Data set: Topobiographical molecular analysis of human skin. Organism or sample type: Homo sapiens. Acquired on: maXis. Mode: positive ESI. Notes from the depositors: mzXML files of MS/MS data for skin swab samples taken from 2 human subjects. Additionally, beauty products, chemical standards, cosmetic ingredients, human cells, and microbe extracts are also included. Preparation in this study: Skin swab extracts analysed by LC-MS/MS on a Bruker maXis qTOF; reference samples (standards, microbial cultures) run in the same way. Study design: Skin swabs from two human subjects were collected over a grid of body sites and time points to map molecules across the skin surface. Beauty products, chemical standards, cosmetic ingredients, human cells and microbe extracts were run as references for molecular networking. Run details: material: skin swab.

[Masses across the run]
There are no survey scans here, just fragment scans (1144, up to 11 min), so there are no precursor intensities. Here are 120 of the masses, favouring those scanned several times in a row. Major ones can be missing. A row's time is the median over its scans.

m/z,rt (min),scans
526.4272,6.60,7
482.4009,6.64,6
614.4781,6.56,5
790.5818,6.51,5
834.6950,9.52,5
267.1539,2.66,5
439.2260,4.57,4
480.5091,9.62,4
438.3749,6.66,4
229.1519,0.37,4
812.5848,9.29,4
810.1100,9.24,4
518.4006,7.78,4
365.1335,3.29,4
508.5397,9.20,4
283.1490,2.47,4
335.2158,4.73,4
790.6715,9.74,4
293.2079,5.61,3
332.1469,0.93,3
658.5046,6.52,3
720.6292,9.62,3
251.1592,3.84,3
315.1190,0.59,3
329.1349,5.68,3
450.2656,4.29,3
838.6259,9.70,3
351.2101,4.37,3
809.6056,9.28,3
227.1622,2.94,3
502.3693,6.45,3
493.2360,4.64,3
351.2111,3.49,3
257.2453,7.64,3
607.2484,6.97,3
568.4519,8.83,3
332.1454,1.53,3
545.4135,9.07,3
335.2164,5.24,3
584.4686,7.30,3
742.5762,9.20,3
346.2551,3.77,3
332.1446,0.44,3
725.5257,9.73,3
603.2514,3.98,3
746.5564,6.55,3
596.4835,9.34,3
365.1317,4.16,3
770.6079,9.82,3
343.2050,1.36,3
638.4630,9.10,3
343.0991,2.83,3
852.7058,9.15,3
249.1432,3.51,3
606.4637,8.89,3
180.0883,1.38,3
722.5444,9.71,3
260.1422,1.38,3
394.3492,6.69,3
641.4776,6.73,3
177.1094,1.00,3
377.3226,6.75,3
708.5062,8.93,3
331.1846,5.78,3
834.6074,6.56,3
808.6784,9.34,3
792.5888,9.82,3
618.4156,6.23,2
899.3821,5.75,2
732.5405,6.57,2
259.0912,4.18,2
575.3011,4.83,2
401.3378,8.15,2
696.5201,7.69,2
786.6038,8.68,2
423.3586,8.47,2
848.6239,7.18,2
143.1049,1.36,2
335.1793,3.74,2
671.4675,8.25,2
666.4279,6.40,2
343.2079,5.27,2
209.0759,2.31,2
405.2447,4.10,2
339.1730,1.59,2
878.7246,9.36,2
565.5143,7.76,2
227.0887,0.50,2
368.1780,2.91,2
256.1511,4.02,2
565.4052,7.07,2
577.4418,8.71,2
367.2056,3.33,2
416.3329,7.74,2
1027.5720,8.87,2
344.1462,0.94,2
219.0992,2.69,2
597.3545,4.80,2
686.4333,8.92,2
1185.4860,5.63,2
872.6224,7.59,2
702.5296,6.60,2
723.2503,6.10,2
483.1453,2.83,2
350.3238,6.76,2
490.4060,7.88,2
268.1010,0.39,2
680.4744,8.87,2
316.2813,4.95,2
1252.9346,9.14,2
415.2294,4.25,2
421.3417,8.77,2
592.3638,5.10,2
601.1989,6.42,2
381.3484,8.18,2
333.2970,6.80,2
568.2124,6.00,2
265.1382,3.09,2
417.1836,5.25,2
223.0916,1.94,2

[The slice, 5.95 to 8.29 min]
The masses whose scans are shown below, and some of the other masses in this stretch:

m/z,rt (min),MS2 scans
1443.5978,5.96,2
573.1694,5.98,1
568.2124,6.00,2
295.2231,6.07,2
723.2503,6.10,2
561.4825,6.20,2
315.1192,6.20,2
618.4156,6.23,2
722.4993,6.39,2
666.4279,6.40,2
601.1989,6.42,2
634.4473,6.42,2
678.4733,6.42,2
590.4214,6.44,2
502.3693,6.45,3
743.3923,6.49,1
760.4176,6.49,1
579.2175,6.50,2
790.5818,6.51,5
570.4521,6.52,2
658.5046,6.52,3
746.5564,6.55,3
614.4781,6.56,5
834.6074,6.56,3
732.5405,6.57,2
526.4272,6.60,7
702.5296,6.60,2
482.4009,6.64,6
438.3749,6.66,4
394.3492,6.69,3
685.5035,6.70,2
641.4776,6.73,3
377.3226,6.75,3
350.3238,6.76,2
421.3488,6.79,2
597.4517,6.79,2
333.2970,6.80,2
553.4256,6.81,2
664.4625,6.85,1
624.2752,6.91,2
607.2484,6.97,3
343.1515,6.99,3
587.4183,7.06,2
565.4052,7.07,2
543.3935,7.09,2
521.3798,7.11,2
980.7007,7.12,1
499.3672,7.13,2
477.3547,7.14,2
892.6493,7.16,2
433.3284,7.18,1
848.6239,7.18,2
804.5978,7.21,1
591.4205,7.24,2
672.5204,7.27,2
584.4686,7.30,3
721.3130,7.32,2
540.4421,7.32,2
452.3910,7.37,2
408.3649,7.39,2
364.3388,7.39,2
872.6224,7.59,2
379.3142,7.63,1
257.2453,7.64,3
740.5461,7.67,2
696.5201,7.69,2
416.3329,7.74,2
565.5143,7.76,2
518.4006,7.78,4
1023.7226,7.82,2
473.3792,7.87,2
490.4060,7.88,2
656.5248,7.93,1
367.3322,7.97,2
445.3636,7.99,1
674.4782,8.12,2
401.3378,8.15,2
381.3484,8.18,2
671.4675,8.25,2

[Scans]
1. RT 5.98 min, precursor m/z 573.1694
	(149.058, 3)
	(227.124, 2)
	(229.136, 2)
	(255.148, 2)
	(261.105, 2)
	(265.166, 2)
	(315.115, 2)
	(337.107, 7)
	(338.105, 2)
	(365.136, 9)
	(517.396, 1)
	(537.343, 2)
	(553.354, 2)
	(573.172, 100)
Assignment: C30H30NaO10+; most likely C30H30O10 as [M+Na]+. No structure assigned. (p = 0.92) Likely class: Benzene and substituted derivatives. Another ion of the same compound would help confirm this.

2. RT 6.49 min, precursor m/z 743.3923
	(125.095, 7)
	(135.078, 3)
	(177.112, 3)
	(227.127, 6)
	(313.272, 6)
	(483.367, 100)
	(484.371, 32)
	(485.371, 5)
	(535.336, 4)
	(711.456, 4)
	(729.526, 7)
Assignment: Assigned ions: 227.127 C12H19O4+, 125.095 C8H13O+. Probably PI 25:1;O2, C34H63O15P, as [M+H]+. (p = 0.77)

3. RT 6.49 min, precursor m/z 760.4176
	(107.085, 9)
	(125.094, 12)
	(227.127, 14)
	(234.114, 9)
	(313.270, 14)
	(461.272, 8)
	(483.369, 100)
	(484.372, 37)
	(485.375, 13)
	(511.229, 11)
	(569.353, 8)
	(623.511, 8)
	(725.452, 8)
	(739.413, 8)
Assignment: Comes out with scan 2, and the two masses fit one molecule, C34H63O15P, as [M+H]+ there and [M+NH4]+ here. So this ion is probably C34H67NO15P+.

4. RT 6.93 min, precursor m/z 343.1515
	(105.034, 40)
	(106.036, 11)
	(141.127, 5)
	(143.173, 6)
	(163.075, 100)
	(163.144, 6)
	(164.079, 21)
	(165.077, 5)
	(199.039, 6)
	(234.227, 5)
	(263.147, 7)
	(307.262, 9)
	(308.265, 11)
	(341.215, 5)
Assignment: Likely Di(propylene glycol) dibenzoate, CC(COCC(C)OC(=O)c1ccccc1)OC(=O)c1ccccc1 or a close isomer (C20H22O5, [M+H]+). (p = 0.80). Likely class: Benzene and substituted derivatives.
Candidates for C20H22O5 [M+H]+, with the chance of each: Di(propylene glycol) dibenzoate, CC(COCC(C)OC(=O)c1ccccc1)OC(=O)c1ccccc1, p=0.30; 2-(2-benzoyloxypropoxy)propyl benzoate, CC(COC(=O)c1ccccc1)OCC(C)OC(=O)c1ccccc1, p=0.11; 3-(3-benzoyloxypropoxy)propyl benzoate, O=C(OCCCOCCCOC(=O)c1ccccc1)c1ccccc1, p=0.10; 2-(1-benzoyloxypropan-2-yloxy)propyl benzoate, CC(COC(=O)c1ccccc1)OC(C)COC(=O)c1ccccc1, p=0.09; none of these, p=0.40

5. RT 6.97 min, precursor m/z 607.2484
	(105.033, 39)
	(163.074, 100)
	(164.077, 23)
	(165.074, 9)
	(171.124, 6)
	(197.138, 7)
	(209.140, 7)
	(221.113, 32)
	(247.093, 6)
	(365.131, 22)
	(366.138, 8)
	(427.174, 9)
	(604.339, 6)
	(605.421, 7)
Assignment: Best ion formula, uncertain: C34H39O10+. Another ion of the same compound would help confirm this. (p = 0.66)

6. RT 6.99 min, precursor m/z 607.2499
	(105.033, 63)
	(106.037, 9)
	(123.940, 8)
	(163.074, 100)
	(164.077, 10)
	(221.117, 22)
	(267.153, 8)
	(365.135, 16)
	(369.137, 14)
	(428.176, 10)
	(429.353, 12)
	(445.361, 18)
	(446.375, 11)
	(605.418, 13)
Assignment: Best ion formula, uncertain: C34H39O10+. Another ion of the same compound would help confirm this. (p = 0.69)

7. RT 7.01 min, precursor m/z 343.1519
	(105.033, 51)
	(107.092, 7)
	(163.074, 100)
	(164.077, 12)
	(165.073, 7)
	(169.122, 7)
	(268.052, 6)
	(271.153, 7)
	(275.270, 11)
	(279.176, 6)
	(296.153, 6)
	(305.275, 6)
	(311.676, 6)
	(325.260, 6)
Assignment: Likely Di(propylene glycol) dibenzoate, CC(COCC(C)OC(=O)c1ccccc1)OC(=O)c1ccccc1 or a close isomer (C20H22O5, [M+H]+). (p = 0.75). Likely class: Benzene and substituted derivatives.
Candidates for C20H22O5 [M+H]+, with the chance of each: Di(propylene glycol) dibenzoate, CC(COCC(C)OC(=O)c1ccccc1)OC(=O)c1ccccc1, p=0.43; 3-(3-benzoyloxypropoxy)propyl benzoate, O=C(OCCCOCCCOC(=O)c1ccccc1)c1ccccc1, p=0.10; 2-(2-benzoyloxypropoxy)propyl benzoate, CC(COC(=O)c1ccccc1)OCC(C)OC(=O)c1ccccc1, p=0.08; none of these, p=0.39

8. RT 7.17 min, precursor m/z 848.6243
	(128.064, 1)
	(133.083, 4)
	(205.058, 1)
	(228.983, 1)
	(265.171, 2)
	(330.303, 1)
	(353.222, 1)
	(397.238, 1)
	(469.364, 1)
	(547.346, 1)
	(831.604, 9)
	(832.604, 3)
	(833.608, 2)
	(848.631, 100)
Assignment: Composition C42H90NO15+; not identified further. This scan alone may not settle the call.

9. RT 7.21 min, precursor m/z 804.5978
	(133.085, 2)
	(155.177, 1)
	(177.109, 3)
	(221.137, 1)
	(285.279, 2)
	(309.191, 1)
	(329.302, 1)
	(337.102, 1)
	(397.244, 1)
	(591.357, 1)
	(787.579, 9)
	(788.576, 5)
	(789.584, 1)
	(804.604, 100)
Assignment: Fragment formulas: 788.576 C39H82NO14+, 787.579 C40H83O14+, 285.279 C18H37O2+, 177.109 C8H17O4+. Composition C40H86NO14+; not identified further. (p = 0.95) Likely class: Organooxygen compounds.

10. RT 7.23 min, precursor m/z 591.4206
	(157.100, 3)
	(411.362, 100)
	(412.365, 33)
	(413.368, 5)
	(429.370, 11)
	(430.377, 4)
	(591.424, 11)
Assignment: Precursor loses C6H10O5 to 429.370. [M+H]+ of C35H58O7; a weak lead is CCC(CCC(C)C1CCC2C3C(=O)C=C4CC(OC5OC(CO)C(O)C(O)C5O)CCC4(C)C3CCC12C)C(C)C or something close to it. (p = 0.60)

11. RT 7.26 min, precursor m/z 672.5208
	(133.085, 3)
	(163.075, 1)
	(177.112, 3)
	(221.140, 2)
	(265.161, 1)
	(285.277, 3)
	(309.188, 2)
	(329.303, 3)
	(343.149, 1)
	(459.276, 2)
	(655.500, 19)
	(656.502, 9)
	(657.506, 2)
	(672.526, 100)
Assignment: Peaks explained: 655.500 C34H71O11+, 285.277 C18H37O2+. C34H74NO11+; most likely C34H70O11 as [M+NH4]+. No structure assigned. (p = 0.83). Likely class: Organooxygen compounds.
Candidates for C34H70O11 [M+NH4]+, with the chance of each: CCCCCCCCCCCCCCOCCOCCOCCOCCOCCOCCOCCOCCOCCOCCO, p=0.45; none of these, p=0.55

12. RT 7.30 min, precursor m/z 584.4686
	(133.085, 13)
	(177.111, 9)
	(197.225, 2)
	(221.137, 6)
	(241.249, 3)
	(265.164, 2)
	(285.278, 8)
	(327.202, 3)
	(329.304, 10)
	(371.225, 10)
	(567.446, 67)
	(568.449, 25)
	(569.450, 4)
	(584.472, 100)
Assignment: [M+NH4]+ of C30H62O9; a weak lead is CCCCCCCCCCCCCCOCCOCCOCCOCCOCCOCCOCCOCCO or something close to it. (p = 0.52) Likely class: Organooxygen compounds.

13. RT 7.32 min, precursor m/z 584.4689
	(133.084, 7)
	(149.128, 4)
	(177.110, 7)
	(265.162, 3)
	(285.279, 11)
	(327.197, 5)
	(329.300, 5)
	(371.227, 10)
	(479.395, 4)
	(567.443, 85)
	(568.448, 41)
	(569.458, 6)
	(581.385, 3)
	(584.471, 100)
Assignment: Precursor loses NH3 to 567.443. C30H66NO9+; most likely C30H62O9 as [M+NH4]+. No structure assigned. (p = 0.90). Likely class: Organooxygen compounds.
Candidates for C30H62O9 [M+NH4]+, with the chance of each: CCCCCCCCCCCCCCOCCOCCOCCOCCOCCOCCOCCOCCO, p=0.51; none of these, p=0.49

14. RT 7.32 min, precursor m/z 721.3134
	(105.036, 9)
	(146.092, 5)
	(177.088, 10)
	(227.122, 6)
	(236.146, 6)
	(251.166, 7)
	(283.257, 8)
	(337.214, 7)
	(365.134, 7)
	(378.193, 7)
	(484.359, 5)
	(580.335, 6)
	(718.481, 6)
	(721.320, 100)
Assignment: C38H50NaO12+; most likely C38H50O12 as [M+Na]+. No structure assigned. This scan alone may not settle the call. (p = 0.73)

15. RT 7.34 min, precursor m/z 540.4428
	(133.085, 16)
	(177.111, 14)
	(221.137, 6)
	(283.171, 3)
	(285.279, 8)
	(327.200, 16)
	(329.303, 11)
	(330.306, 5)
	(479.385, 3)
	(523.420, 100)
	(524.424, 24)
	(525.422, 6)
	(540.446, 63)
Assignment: [M+NH4]+ of C28H58O8; a weak lead is CCCCCCCCCCCCCCOCCOCCOCCOCCOCCOCCOCCO or something close to it. (p = 0.64)

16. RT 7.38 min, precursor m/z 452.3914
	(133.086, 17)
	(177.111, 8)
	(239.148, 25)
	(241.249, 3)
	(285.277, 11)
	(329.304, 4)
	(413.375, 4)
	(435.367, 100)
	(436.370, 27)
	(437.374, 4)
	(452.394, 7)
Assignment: Precursor loses NH3 to 435.367. Assigned product ions: 435.367 C24H51O6+, 239.148 C10H23O6+. [M+NH4]+ of C24H50O6; a weak lead is CCCCCCCCCCCCCCOCCOCCOCCOCCOCCO or something close to it. (p = 0.64)

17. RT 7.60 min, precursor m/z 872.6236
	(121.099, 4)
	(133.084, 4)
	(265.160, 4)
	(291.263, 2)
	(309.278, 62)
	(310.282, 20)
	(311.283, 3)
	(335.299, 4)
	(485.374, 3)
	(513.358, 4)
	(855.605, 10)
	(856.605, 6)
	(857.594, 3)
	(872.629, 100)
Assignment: C44H90NO15+; most likely C44H86O15 as [M+NH4]+. No structure assigned. This scan alone may not settle the call. (p = 0.74).
Candidates for C44H86O15 [M+NH4]+, with the chance of each: CCCCCCCCC=CCCCCCCCC(=O)OCCOCCOCCOCCOCCOCCOCCOCCOCCOCCOCCOCCOCCO (in silico), p=0.14; none of these, p=0.86

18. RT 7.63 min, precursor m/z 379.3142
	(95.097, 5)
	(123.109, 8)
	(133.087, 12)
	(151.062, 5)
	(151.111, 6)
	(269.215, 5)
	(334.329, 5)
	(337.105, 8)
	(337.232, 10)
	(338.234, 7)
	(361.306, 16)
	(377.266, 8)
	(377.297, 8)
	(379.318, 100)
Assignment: Best ion formula, uncertain: C22H44NaO3+. Another ion of the same compound would help confirm this.

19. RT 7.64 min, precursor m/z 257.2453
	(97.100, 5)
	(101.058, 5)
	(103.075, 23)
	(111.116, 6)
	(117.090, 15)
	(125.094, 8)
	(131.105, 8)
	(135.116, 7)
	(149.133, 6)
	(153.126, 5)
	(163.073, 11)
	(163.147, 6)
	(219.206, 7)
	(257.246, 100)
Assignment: C16H33O2+; most likely C16H32O2 as [M+H]+. No structure assigned. (p = 0.89). Likely class: Fatty Acyls.
Candidates for C16H32O2 [M+H]+, with the chance of each: Methyl pentadecanoate, CCCCCCCCCCCCCCC(=O)OC, p=0.47; none of these, p=0.53

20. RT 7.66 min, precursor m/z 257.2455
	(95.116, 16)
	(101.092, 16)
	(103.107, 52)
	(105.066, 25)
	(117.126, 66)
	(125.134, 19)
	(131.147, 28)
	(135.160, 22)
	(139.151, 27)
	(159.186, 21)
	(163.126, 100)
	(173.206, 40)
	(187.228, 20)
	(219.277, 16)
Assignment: Composition C16H33O2+; not identified further. This scan alone may not settle the call. Much of the strong signal is not assigned to this ion.

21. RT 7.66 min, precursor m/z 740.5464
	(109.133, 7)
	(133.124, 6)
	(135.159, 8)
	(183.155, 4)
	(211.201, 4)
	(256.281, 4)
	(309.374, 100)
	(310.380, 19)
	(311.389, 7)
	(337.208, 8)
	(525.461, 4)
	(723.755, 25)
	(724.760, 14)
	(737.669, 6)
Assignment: Best ion formula, uncertain: C38H78NO12+. This scan alone may not settle the call. Much of the strong signal is not assigned to this ion.

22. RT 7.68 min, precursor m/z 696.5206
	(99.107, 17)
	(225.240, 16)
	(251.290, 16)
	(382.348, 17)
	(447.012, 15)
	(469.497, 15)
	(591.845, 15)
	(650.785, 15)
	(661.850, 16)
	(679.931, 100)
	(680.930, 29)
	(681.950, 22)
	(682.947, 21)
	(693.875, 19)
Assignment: Composition C36H74NO11+; not identified further. This scan alone may not settle the call.

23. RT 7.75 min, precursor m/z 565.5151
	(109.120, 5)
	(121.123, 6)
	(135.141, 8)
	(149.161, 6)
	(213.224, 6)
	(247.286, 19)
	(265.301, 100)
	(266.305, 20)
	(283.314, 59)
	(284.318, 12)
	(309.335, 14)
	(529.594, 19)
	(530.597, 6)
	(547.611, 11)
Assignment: Best ion formula, uncertain: C36H69O4+. This scan alone may not settle the call. Much of the strong signal is not assigned to this ion.

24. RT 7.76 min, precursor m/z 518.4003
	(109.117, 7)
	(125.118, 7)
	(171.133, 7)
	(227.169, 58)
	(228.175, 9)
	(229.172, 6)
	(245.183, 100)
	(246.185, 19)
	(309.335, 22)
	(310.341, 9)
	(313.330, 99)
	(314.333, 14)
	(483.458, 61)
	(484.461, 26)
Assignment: Best ion formula, uncertain: C28H56NO7+. This scan alone may not settle the call. Much of the strong signal is not assigned to this ion.

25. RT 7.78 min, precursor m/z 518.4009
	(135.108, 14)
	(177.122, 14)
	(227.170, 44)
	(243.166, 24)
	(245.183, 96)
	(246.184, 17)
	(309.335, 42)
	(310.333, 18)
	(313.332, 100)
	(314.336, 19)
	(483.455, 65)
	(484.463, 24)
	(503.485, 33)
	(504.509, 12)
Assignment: Best ion formula, uncertain: C28H56NO7+. This scan alone may not settle the call. Much of the strong signal is not assigned to this ion.

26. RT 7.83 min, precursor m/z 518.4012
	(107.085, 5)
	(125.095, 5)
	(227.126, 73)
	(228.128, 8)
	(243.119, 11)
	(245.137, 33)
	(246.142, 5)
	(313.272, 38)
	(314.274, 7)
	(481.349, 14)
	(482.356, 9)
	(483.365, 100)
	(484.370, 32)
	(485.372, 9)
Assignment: Precursor loses H2O + NH3 to 483.365. Best ion formula, uncertain: C28H56NO7+.

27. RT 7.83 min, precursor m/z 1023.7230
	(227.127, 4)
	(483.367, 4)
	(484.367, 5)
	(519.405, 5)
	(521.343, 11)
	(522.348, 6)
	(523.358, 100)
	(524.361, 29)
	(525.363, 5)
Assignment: Best ion formula, uncertain: C56H104NaO14+. Much of the strong signal is not assigned to this ion.

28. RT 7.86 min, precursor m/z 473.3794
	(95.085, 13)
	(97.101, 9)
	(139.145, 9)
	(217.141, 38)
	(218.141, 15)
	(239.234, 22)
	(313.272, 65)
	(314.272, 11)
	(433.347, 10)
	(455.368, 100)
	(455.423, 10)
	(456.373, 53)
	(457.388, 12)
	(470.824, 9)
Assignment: Precursor loses H2O to 455.368. Best ion formula, uncertain: C27H53O6+.

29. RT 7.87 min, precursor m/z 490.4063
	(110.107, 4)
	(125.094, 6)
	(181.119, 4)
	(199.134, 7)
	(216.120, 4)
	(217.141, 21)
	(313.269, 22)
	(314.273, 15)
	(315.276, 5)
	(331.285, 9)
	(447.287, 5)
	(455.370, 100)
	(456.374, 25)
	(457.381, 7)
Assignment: Precursor loses H2O + NH3 to 455.370. Best ion formula, uncertain: C27H56NO6+.

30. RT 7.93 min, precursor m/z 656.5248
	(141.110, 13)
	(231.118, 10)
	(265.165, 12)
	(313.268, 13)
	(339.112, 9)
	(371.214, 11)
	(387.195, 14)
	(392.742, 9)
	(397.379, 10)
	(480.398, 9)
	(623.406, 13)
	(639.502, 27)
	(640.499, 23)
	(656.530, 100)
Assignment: Best ion formula, uncertain: C34H74NO10+. This scan alone may not settle the call.

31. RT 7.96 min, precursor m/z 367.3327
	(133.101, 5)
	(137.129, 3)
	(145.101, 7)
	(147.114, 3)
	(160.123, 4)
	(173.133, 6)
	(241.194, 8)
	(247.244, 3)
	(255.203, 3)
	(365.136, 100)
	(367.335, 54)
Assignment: Best ion formula, uncertain: C27H43+. This scan alone may not settle the call. Much of the strong signal is not assigned to this ion.

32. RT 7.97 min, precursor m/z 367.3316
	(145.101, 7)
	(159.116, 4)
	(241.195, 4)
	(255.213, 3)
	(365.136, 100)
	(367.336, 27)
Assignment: Best ion formula, uncertain: C27H43+. This scan alone may not settle the call. Much of the strong signal is not assigned to this ion.

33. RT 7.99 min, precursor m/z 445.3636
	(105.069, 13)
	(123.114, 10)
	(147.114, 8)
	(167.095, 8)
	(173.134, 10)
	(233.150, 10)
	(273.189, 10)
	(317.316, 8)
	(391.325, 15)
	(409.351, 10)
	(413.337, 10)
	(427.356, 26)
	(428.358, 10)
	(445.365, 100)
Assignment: Precursor loses CH4O to 413.337. Best ion formula, uncertain: C29H49O3+. This scan alone may not settle the call.

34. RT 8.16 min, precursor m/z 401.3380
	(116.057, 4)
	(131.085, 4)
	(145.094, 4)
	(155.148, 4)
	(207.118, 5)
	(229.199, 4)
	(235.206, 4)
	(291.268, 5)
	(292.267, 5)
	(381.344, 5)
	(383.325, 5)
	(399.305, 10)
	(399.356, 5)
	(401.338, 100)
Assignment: Precursor loses H2O to 383.325. Best ion formula, uncertain: C27H45O2+. This scan alone may not settle the call.

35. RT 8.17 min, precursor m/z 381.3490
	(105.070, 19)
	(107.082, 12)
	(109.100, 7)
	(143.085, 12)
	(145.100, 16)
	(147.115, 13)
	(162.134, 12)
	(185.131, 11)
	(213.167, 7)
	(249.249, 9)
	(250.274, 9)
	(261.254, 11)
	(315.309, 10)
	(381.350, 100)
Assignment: Best ion formula, uncertain: C28H45+. This scan alone may not settle the call.

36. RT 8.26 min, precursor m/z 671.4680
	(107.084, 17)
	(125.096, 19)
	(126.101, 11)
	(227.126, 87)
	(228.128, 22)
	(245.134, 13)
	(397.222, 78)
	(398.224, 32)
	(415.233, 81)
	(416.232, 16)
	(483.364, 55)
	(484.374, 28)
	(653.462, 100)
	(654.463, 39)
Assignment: Best ion formula, uncertain: C37H67O10+.

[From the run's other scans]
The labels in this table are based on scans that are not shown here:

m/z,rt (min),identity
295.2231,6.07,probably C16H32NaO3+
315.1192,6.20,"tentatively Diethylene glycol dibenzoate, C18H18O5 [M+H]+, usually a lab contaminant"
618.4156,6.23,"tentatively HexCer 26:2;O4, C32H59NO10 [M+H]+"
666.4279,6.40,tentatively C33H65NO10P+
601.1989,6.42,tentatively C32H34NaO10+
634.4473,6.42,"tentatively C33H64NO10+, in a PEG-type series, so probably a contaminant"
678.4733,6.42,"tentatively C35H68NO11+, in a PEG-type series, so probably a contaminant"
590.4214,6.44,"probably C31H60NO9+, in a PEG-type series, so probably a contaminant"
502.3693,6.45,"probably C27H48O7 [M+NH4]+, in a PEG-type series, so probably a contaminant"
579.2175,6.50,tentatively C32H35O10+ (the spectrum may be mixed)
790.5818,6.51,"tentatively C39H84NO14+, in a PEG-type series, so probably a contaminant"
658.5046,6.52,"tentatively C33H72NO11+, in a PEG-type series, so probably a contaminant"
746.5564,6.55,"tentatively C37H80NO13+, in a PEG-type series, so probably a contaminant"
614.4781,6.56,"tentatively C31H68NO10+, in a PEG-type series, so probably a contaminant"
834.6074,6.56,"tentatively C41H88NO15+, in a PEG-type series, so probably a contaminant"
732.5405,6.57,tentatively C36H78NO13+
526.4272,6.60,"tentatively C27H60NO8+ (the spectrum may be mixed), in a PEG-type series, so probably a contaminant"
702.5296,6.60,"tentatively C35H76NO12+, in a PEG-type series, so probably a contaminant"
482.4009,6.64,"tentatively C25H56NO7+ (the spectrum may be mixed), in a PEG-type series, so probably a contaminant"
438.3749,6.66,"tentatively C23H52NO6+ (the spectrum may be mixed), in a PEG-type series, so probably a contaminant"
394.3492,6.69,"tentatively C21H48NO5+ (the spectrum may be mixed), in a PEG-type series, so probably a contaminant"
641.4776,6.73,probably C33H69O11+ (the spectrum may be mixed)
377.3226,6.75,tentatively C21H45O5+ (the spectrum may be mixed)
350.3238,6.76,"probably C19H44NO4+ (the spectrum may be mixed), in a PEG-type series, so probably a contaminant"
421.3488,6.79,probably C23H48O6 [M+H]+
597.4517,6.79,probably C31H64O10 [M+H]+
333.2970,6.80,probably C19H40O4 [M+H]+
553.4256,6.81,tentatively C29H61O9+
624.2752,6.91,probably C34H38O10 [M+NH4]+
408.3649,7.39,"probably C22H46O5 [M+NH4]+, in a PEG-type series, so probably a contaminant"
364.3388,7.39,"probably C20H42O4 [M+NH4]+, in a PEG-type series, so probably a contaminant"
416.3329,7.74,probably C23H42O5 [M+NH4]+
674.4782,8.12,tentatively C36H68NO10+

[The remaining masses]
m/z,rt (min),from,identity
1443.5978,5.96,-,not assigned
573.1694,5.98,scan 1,probably C30H30O10 [M+Na]+
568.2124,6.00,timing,probably [M+NH4]+ of the molecule that gives 573.1694 (C30H30O10)
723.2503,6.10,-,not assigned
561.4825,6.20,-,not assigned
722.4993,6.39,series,"probably a PEG-type polymer or detergent, one of a series with steps of C2H4O"
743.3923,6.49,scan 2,"likely PI 25:1;O2, C34H63O15P [M+H]+"
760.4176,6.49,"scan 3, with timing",probably [M+NH4]+ of the molecule that gives 743.3923 (likely PI 25:1;O2)
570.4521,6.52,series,"probably a PEG-type polymer or detergent, one of a series with steps of C2H4O"
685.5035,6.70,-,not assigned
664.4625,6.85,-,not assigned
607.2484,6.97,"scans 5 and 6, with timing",probably [M+H]+ of the molecule that gives 624.2752 (C34H38O10)
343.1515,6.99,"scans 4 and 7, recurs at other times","likely Di(propylene glycol) dibenzoate or an isomer, C20H22O5 [M+H]+, usually a lab contaminant (perhaps background, or a peak's tail)"
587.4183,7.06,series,"probably a PEG-type polymer or detergent, one of a series with steps of C2H4O"
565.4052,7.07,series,"probably a PEG-type polymer or detergent, one of a series with steps of C2H4O"
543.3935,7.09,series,"probably a PEG-type polymer or detergent, one of a series with steps of C2H4O"
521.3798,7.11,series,"probably a PEG-type polymer or detergent, one of a series with steps of C2H4O"
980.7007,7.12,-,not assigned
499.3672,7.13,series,"probably a PEG-type polymer or detergent, one of a series with steps of C2H4O"
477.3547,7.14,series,"probably a PEG-type polymer or detergent, one of a series with steps of C2H4O"
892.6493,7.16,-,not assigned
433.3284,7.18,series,"probably a PEG-type polymer or detergent, one of a series with steps of C2H4O"
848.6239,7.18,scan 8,probably C42H90NO15+
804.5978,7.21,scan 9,C40H86NO14+
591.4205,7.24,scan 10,"tentatively CCC(CCC(C)C1CCC2C3C(=O)C=C4CC(OC5OC(CO)C(O)C(O)C5O)CCC4(C)C3CCC12C)C(C)C or an isomer, C35H58O7 [M+H]+"
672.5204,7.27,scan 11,"probably C34H70O11 [M+NH4]+, in a PEG-type series, so probably a contaminant"
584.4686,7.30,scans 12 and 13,"tentatively CCCCCCCCCCCCCCOCCOCCOCCOCCOCCOCCOCCOCCO or an isomer, C30H62O9 [M+NH4]+, usually a lab contaminant"
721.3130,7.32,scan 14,probably C38H50O12 [M+Na]+
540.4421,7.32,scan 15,"tentatively CCCCCCCCCCCCCCOCCOCCOCCOCCOCCOCCOCCO or an isomer, C28H58O8 [M+NH4]+, usually a lab contaminant"
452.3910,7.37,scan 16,"tentatively CCCCCCCCCCCCCCOCCOCCOCCOCCOCCO or an isomer, C24H50O6 [M+NH4]+, usually a lab contaminant"
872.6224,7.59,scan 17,"probably C44H86O15 [M+NH4]+, in a PEG-type series, so probably a contaminant"
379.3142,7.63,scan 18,tentatively C22H44NaO3+
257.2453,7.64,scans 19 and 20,probably C16H32O2 [M+H]+
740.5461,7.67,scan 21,"tentatively C38H78NO12+ (the spectrum may be mixed), in a PEG-type series, so probably a contaminant"
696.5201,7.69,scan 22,"probably C36H74NO11+, in a PEG-type series, so probably a contaminant"
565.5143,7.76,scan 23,tentatively C36H69O4+ (the spectrum may be mixed)
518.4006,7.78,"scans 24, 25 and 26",tentatively C28H56NO7+ (the spectrum may be mixed)
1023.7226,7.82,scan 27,tentatively C56H104NaO14+ (the spectrum may be mixed)
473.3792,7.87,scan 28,tentatively C27H53O6+
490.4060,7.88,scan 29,tentatively C27H56NO6+
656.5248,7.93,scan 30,tentatively C34H74NO10+
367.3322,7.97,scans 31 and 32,tentatively C27H43+ (the spectrum may be mixed)
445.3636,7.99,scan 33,tentatively C29H49O3+
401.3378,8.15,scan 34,tentatively C27H45O2+
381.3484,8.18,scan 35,tentatively C28H45+
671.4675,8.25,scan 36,tentatively C37H67O10+

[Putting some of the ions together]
- At 5.98 min, 2 masses probably come from one molecule, C30H30O10: 573.1694 [M+Na]+ and 568.2124 [M+NH4]+.
- At 6.49 min, 2 masses probably come from one molecule, likely PI 25:1;O2 (C34H63O15P): 743.3923 [M+H]+ and 760.4176 [M+NH4]+.
- At 6.91 min, 2 masses probably come from one molecule, C34H38O10: 624.2752 [M+NH4]+ and 607.2484 [M+H]+.